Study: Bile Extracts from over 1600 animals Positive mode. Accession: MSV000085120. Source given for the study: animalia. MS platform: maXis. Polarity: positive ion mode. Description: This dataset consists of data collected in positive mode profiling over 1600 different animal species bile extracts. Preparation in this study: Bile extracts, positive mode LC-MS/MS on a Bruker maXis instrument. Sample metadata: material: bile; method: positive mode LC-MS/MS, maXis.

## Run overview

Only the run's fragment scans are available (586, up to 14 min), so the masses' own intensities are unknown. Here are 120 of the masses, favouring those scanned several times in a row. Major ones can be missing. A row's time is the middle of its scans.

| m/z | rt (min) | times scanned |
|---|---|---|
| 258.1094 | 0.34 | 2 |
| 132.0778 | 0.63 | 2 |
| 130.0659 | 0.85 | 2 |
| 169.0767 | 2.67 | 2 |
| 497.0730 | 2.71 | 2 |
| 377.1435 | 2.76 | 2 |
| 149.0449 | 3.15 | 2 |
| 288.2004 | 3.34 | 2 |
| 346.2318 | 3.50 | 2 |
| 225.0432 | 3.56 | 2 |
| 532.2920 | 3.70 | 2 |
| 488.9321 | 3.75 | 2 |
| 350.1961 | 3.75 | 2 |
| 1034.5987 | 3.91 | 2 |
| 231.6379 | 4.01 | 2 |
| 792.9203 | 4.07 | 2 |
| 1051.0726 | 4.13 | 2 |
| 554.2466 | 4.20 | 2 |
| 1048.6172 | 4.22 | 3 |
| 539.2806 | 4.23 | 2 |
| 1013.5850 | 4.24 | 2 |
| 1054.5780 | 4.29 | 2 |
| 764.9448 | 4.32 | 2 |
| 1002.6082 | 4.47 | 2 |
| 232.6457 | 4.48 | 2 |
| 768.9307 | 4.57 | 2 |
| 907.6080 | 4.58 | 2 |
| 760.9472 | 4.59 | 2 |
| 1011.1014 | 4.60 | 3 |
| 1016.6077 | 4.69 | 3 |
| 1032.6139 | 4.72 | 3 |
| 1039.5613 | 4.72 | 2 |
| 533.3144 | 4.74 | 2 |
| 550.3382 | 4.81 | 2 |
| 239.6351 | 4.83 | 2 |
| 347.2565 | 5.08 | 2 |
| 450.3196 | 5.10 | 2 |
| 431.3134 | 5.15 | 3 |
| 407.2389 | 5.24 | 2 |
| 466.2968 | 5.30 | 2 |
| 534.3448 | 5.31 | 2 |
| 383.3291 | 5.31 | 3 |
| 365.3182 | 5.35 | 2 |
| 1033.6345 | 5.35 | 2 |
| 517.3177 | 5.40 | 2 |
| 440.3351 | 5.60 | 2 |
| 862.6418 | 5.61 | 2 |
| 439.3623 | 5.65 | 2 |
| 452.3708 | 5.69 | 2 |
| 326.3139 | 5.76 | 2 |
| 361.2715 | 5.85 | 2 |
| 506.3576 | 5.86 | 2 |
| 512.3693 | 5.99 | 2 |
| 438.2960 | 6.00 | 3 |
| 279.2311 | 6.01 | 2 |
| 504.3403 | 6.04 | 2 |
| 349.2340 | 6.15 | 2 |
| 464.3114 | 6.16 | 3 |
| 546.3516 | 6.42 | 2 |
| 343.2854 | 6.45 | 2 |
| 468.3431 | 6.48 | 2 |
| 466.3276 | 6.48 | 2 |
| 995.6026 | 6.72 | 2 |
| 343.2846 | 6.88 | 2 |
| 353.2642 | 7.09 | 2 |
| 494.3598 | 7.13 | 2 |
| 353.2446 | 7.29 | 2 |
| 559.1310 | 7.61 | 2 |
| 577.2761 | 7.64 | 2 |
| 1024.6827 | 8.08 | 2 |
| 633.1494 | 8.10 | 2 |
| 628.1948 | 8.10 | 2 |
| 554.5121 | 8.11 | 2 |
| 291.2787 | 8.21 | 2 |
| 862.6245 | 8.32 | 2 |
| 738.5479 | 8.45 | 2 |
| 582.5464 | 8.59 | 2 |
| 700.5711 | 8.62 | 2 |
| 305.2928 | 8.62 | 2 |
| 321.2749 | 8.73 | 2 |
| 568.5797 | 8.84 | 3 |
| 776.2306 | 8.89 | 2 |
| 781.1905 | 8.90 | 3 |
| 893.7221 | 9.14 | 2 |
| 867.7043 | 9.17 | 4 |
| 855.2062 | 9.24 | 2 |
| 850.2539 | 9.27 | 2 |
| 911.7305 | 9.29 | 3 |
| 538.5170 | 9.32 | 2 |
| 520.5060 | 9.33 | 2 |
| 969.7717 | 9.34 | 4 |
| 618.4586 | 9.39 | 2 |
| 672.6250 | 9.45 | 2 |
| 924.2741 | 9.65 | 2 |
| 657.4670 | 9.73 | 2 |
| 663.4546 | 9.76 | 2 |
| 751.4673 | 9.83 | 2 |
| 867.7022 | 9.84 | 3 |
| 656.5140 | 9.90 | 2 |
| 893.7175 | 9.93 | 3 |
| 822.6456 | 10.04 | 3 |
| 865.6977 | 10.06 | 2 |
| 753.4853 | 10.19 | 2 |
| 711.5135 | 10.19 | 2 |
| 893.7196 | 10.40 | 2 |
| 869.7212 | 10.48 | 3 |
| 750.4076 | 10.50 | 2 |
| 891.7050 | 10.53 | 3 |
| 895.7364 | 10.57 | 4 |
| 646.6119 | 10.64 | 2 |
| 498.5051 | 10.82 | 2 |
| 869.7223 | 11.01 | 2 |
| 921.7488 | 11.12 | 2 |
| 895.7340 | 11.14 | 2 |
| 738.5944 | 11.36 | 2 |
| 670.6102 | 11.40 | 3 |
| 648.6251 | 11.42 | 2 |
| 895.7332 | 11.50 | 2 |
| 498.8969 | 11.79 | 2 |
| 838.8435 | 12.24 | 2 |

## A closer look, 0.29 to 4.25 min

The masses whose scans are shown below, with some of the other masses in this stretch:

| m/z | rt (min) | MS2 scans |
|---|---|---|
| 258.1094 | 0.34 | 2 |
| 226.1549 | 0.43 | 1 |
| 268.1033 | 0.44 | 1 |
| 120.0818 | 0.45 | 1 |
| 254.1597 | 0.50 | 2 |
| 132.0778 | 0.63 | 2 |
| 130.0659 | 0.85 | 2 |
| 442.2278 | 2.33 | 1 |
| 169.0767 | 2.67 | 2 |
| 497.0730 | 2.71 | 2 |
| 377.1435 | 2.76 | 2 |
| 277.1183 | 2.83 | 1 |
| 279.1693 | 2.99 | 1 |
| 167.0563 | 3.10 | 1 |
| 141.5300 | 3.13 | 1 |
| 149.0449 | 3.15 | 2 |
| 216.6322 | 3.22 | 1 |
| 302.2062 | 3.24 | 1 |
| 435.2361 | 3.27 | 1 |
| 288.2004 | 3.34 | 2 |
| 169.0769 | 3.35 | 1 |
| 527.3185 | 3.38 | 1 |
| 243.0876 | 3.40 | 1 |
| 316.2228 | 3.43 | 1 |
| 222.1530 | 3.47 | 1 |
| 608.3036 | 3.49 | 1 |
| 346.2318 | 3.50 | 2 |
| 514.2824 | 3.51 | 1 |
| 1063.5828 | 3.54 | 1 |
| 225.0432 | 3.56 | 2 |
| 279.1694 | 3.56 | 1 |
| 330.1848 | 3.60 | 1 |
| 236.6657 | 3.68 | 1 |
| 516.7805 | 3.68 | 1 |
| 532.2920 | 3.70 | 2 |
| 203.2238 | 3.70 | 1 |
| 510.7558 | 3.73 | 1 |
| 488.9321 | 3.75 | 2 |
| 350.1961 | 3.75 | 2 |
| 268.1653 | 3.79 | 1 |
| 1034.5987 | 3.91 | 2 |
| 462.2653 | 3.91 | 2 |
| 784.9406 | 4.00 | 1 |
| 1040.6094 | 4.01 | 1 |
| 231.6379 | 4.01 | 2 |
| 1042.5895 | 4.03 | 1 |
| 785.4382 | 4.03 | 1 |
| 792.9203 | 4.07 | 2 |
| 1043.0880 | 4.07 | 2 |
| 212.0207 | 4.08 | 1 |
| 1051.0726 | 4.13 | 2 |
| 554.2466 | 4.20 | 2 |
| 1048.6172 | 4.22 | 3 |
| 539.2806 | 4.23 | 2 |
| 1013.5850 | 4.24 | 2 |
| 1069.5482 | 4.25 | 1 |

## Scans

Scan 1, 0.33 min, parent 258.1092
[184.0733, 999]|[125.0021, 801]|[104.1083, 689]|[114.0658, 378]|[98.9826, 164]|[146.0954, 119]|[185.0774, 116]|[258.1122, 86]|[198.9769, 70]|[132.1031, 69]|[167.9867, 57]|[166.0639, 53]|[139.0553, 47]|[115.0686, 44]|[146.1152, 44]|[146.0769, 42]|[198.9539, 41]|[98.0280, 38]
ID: Ion formula C8H21NO6P+; adduct and structure open.
Assigned peaks:
- 104.1083 C5H14NO+
- 132.1031 C6H14NO2+
- 166.0639 C5H13NO3P+ loss of C3H8O3
- 184.0733 C5H15NO4P+ loss of C3H6O2
- 258.1122 C8H21NO6P+ precursor

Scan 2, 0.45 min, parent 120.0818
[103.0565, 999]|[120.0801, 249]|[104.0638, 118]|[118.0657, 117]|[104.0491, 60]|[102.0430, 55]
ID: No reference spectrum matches. Formula: undetermined. Losses from the precursor: NH3 to 103.0565. By mass alone: 118.0657 C8H8N+.

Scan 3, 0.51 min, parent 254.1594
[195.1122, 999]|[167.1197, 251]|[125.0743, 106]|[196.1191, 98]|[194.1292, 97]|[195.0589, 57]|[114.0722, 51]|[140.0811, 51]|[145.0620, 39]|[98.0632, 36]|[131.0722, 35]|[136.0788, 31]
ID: Tentatively Verpacamide A, NC(N)=NCCCC1NC(=O)C2CCCN2C1=O or a related isomer (C11H19N5O2, [M+H]+). A better scan would help confirm this.
Assigned peaks:
- 140.0811 C6H10N3O+
- 194.1292 C10H16N3O+ loss of CH4N2O
- 195.1122 C10H15N2O2+ loss of CH5N3
- 196.1191 C8H14N5O+ loss of C3H6O

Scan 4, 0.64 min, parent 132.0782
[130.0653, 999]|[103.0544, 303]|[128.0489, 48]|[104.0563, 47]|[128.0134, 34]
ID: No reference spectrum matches. Formula: undetermined.

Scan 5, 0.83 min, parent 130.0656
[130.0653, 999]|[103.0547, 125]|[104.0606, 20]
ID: Best ion formula, uncertain: C9H8N+. A better scan would help confirm this.
Assigned peaks:
- 103.0547 C8H7+ loss of HCN
- 130.0653 C9H8N+ precursor

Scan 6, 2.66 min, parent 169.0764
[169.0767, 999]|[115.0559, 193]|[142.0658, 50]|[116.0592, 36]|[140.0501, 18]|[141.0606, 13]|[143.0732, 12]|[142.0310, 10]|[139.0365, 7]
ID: Ion formula C11H9N2+; adduct and structure open. A better scan would help confirm this.

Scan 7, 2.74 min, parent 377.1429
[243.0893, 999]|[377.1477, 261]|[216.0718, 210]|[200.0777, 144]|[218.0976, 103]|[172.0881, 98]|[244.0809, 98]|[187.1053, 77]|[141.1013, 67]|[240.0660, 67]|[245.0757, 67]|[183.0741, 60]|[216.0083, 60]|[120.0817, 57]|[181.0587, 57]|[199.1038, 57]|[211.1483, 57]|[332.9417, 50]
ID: [M+H]+ of C17H20N4O6; best candidate, uncertain: Riboflavin, Cc1cc2nc3c(=O)[nH]c(=O)nc-3n(CC(O)C(O)C(O)CO)c2cc1C. Likely class: Pteridines and derivatives.
Assigned peaks:
- 120.0817 C8H10N+
- 141.1013 C7H13N2O+
- 218.0976 C16H12N+
- 240.0660 C14H10NO3+
- 244.0809 C10H14NO6+
- 245.0757 C9H13N2O6+
- 377.1477 C17H21N4O6+ precursor
Possible structures for C17H20N4O6 [M+H]+ (probability):
- 66% Riboflavin, Cc1cc2nc3c(=O)[nH]c(=O)nc-3n(CC(O)C(O)C(O)CO)c2cc1C
- 7% Cc1cc2nc3[nH]c(=O)n(CC(O)C(O)C(O)CO)c(=O)c3nc2cc1C
- 7% Cc1cc2nc(-c3nnco3)c(=O)n(CC(O)C(O)C(O)CO)c2cc1C
- 5% Cc1cccc2c1nc1c(=O)n(C)c(=O)nc-1n2CC(O)C(O)C(O)CO
- 4% Cc1cc2nc3c(=O)[nH]c(=O)[nH]c3nc2cc1CCC(O)C(O)C(O)CO
- 11% not listed

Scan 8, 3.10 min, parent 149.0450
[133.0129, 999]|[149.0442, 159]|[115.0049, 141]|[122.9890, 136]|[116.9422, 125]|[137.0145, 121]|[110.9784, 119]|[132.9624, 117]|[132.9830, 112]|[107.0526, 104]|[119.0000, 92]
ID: Best ion formula, uncertain: C6H13S2+. A better scan would help confirm this.
Assigned peaks:
- 133.0129 C5H9S2+ loss of CH4
- 149.0442 C6H13S2+ precursor

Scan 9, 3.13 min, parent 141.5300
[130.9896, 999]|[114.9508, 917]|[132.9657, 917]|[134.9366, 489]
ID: Likely inorganic or metal-containing ion. A better scan would help confirm this.

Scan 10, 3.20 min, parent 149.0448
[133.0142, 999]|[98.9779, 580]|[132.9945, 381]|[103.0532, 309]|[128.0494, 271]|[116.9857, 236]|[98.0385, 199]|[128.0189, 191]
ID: Best ion formula, uncertain: C6H13S2+. A better scan would help confirm this. Much of the strong signal is not assigned to this ion.

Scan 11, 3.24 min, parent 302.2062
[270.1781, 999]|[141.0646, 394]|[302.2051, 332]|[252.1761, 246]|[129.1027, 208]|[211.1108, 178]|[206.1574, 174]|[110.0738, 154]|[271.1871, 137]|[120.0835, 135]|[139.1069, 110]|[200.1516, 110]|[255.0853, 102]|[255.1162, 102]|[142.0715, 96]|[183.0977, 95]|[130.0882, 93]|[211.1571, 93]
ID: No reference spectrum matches. Formula: undetermined.

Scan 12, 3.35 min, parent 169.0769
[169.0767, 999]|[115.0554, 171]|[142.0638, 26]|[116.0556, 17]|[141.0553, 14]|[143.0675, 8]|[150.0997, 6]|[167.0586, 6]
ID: [M+H]+ of C11H8N2; best candidate, uncertain: Norharman, c1ccc2c(c1)[nH]c1cnccc12.
Assigned peaks:
- 115.0554 C9H7+ loss of C2H2N2
- 142.0638 C10H8N+ loss of HCN
- 169.0767 C11H9N2+ precursor
Possible structures for C11H8N2 [M+H]+ (probability):
- 53% Norharman, c1ccc2c(c1)[nH]c1cnccc12
- 4% 5-Carboline, c1ccc2c(c1)[nH]c1ccncc12
- 43% not listed

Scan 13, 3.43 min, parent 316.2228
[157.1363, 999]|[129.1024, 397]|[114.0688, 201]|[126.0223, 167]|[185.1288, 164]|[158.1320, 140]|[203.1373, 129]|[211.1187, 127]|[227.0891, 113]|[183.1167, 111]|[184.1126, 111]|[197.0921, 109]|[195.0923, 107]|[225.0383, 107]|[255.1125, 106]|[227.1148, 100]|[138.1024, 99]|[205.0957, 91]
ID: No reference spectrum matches. Formula: undetermined.

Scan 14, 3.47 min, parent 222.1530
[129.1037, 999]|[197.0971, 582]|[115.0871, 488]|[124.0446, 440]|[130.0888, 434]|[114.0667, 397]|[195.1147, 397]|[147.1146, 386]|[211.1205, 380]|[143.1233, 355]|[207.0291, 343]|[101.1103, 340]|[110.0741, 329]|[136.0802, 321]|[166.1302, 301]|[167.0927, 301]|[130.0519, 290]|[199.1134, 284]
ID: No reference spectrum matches. Formula: undetermined.

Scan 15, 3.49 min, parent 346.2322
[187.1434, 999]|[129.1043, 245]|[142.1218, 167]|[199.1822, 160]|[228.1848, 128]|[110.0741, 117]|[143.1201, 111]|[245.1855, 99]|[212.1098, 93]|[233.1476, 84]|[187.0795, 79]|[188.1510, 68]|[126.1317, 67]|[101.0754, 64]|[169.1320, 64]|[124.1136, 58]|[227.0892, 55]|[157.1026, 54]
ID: Best ion formula, uncertain: C16H32N3O5+. This ion alone may not settle the call.
Assigned peaks:
- 142.1218 C8H16NO+
- 157.1026 C12H13+
- 187.1434 C9H19N2O2+
- 199.1822 C11H23N2O+
- 233.1476 C10H21N2O4+
- 245.1855 C12H25N2O3+

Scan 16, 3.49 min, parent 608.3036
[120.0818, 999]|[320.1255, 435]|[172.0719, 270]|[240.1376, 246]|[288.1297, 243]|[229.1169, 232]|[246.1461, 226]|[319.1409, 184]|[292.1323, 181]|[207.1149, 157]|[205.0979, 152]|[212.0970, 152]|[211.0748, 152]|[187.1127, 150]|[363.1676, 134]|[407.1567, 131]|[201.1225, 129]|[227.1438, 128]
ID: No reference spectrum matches. Formula: undetermined. By mass alone: 120.0818 C8H10N+.

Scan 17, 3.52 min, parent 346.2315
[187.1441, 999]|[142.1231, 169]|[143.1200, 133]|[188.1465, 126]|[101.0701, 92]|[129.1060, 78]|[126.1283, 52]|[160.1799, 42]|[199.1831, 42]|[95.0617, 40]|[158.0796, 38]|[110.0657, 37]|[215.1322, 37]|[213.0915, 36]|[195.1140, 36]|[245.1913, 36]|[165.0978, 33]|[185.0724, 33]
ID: Best ion formula, uncertain: C16H32N3O5+. This ion alone may not settle the call.
Assigned peaks:
- 95.0617 C5H7N2+
- 101.0701 C4H9N2O+
- 126.1283 C8H16N+
- 142.1231 C8H16NO+
- 160.1799 C8H22N3+
- 187.1441 C9H19N2O2+

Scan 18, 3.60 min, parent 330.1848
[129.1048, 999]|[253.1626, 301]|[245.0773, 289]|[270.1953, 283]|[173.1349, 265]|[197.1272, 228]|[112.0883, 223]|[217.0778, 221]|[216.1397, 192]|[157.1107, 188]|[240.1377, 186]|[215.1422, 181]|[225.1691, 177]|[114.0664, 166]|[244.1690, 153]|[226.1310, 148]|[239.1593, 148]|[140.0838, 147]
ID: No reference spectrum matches. Formula: undetermined.

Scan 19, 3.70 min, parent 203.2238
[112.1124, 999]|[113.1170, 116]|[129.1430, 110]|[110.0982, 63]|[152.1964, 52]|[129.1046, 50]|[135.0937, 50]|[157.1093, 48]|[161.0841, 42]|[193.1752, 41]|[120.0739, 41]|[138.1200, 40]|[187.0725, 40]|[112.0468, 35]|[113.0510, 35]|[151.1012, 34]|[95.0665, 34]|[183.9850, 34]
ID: Best ion formula, uncertain: C10H27N4+. Much of the strong signal is not assigned to this ion.

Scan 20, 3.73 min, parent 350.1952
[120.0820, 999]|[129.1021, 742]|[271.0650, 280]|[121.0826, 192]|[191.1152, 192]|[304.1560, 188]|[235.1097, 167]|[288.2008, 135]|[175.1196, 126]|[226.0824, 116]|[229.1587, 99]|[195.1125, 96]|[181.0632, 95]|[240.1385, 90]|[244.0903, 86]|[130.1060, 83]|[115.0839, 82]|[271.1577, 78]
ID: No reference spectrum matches. Formula: undetermined. Losses from the precursor: C2H6O to 304.1560. By mass alone: 120.0820 C8H10N+.

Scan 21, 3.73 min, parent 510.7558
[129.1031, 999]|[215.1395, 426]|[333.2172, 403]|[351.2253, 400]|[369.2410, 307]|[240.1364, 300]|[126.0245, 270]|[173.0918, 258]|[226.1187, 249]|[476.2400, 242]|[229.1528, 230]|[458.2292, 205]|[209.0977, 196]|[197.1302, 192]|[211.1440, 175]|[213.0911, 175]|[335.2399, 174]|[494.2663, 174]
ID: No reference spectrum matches. Formula: undetermined. By mass alone: 129.1031 C6H13N2O+.

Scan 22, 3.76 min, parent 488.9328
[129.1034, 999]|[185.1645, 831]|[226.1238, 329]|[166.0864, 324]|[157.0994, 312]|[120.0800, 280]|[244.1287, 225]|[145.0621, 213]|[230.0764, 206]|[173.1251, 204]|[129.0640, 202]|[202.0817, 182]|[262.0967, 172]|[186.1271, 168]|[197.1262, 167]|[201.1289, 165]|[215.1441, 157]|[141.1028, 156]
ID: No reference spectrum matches. Formula: undetermined. By mass alone: 129.1034 C6H13N2O+.

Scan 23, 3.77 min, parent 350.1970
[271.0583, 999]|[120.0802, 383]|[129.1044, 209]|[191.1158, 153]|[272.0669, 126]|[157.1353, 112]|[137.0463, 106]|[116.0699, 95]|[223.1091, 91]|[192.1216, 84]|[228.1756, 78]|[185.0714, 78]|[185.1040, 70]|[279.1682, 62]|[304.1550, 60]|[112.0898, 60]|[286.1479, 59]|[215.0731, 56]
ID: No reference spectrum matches. Formula: undetermined. By mass alone: 116.0699 C5H10NO2+.

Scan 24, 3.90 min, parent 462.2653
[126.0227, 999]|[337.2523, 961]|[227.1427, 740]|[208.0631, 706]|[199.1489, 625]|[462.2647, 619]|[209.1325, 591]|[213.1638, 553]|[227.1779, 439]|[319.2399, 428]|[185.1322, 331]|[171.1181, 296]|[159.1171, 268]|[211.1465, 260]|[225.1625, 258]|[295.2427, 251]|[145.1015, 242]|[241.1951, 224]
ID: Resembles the [M+H-2H2O]+ spectrum of Taurodeoxycholic acid (CC(CCC(=O)NCCS(=O)(=O)O)C1CCC2C3CCC4CC(O)CCC4(C)C3CC(O)C12C, m/z 464.2829); the precursor differs by -H2. That gives C26H40NO4S+. The link is tentative.
Assigned peaks:
- 126.0227 C2H8NO3S+
- 145.1015 C11H13+
- 159.1171 C12H15+
- 171.1181 C13H15+
- 185.1322 C14H17+
- 199.1489 C15H19+
- 208.0631 C7H14NO4S+
- 209.1325 C16H17+
- 211.1465 C16H19+
- 213.1638 C16H21+
- 225.1625 C17H21+
- 227.1427 C16H19O+
- 227.1779 C17H23+
- 241.1951 C18H25+
- 319.2399 C24H31+
- 337.2523 C24H33O+
- 462.2647 C26H40NO4S+ precursor

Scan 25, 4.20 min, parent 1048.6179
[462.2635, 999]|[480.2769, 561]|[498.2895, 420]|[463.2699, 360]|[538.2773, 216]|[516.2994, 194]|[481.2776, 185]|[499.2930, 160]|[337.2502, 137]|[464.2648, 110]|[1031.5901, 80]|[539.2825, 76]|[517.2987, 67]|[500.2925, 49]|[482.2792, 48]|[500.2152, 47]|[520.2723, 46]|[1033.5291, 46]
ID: Ion formula C52H94N3O14S2+; adduct and structure open. This ion alone may not settle the call.
Assigned peaks:
- 1031.5901 C52H91N2O14S2+ loss of NH3

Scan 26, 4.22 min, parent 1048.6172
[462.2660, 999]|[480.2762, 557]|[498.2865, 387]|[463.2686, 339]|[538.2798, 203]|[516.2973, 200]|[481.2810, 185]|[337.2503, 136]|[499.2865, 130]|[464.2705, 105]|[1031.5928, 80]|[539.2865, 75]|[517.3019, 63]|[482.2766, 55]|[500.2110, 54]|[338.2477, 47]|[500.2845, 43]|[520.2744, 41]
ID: Ion formula C52H94N3O14S2+; adduct and structure open. This ion alone may not settle the call.
Assigned peaks:
- 1031.5928 C52H91N2O14S2+ loss of NH3

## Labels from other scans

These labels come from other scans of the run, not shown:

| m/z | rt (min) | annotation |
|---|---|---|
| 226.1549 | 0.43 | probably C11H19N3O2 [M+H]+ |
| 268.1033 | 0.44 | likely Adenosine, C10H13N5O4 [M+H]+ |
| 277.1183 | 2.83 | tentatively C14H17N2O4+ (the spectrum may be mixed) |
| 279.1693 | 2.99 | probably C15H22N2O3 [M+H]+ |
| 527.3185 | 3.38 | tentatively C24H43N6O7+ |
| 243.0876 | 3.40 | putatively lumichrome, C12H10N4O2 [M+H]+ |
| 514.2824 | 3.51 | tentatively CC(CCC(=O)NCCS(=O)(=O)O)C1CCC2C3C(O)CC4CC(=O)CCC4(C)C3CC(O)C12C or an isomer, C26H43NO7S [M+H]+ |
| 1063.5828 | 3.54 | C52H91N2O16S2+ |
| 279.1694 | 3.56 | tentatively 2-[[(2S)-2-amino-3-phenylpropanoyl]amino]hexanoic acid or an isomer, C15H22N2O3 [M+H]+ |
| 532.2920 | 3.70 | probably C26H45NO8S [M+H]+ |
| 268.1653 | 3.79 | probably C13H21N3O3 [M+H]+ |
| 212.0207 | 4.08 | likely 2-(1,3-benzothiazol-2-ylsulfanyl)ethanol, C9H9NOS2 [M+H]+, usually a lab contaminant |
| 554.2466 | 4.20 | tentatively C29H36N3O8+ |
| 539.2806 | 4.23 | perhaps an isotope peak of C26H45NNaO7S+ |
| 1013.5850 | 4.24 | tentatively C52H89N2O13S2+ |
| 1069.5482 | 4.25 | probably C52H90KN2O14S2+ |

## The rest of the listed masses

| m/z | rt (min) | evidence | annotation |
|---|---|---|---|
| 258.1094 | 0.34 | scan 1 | C8H21NO6P+ |
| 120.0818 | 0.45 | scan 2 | not assigned |
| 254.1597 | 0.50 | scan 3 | tentatively Verpacamide A or an isomer, C11H19N5O2 [M+H]+ |
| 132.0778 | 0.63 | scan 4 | not assigned |
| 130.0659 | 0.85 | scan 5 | tentatively C9H8N+ |
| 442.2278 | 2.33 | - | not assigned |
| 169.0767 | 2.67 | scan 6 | probably C11H9N2+ |
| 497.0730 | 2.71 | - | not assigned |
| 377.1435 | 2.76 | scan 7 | tentatively Riboflavin, C17H20N4O6 [M+H]+ |
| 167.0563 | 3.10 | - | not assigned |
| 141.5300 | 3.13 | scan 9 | probably an inorganic or metal-containing ion |
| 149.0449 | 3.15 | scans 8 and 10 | tentatively C6H13S2+ |
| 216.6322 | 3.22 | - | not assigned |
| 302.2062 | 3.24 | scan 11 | not assigned |
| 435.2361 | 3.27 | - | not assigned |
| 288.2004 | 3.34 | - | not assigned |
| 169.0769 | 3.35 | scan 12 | tentatively Norharman, C11H8N2 [M+H]+ |
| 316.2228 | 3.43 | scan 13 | not assigned |
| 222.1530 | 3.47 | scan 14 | not assigned |
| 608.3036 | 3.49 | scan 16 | not assigned |
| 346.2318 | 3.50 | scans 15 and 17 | tentatively C16H32N3O5+ |
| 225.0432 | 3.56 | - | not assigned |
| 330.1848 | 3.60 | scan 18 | not assigned |
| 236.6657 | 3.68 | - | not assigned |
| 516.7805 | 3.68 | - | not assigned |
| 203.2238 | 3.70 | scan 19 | tentatively C10H27N4+ (the spectrum may be mixed) |
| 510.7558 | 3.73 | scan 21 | not assigned |
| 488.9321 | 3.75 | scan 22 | not assigned |
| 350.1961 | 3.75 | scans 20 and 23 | not assigned |
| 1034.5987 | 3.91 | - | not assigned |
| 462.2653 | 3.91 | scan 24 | C26H40NO4S+ |
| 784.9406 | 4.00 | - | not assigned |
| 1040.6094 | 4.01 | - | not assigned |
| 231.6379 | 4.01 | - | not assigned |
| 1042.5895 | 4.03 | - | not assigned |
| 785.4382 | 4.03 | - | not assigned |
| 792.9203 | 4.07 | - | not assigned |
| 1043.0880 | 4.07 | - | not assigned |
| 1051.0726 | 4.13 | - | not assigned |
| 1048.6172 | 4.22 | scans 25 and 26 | probably C52H94N3O14S2+ |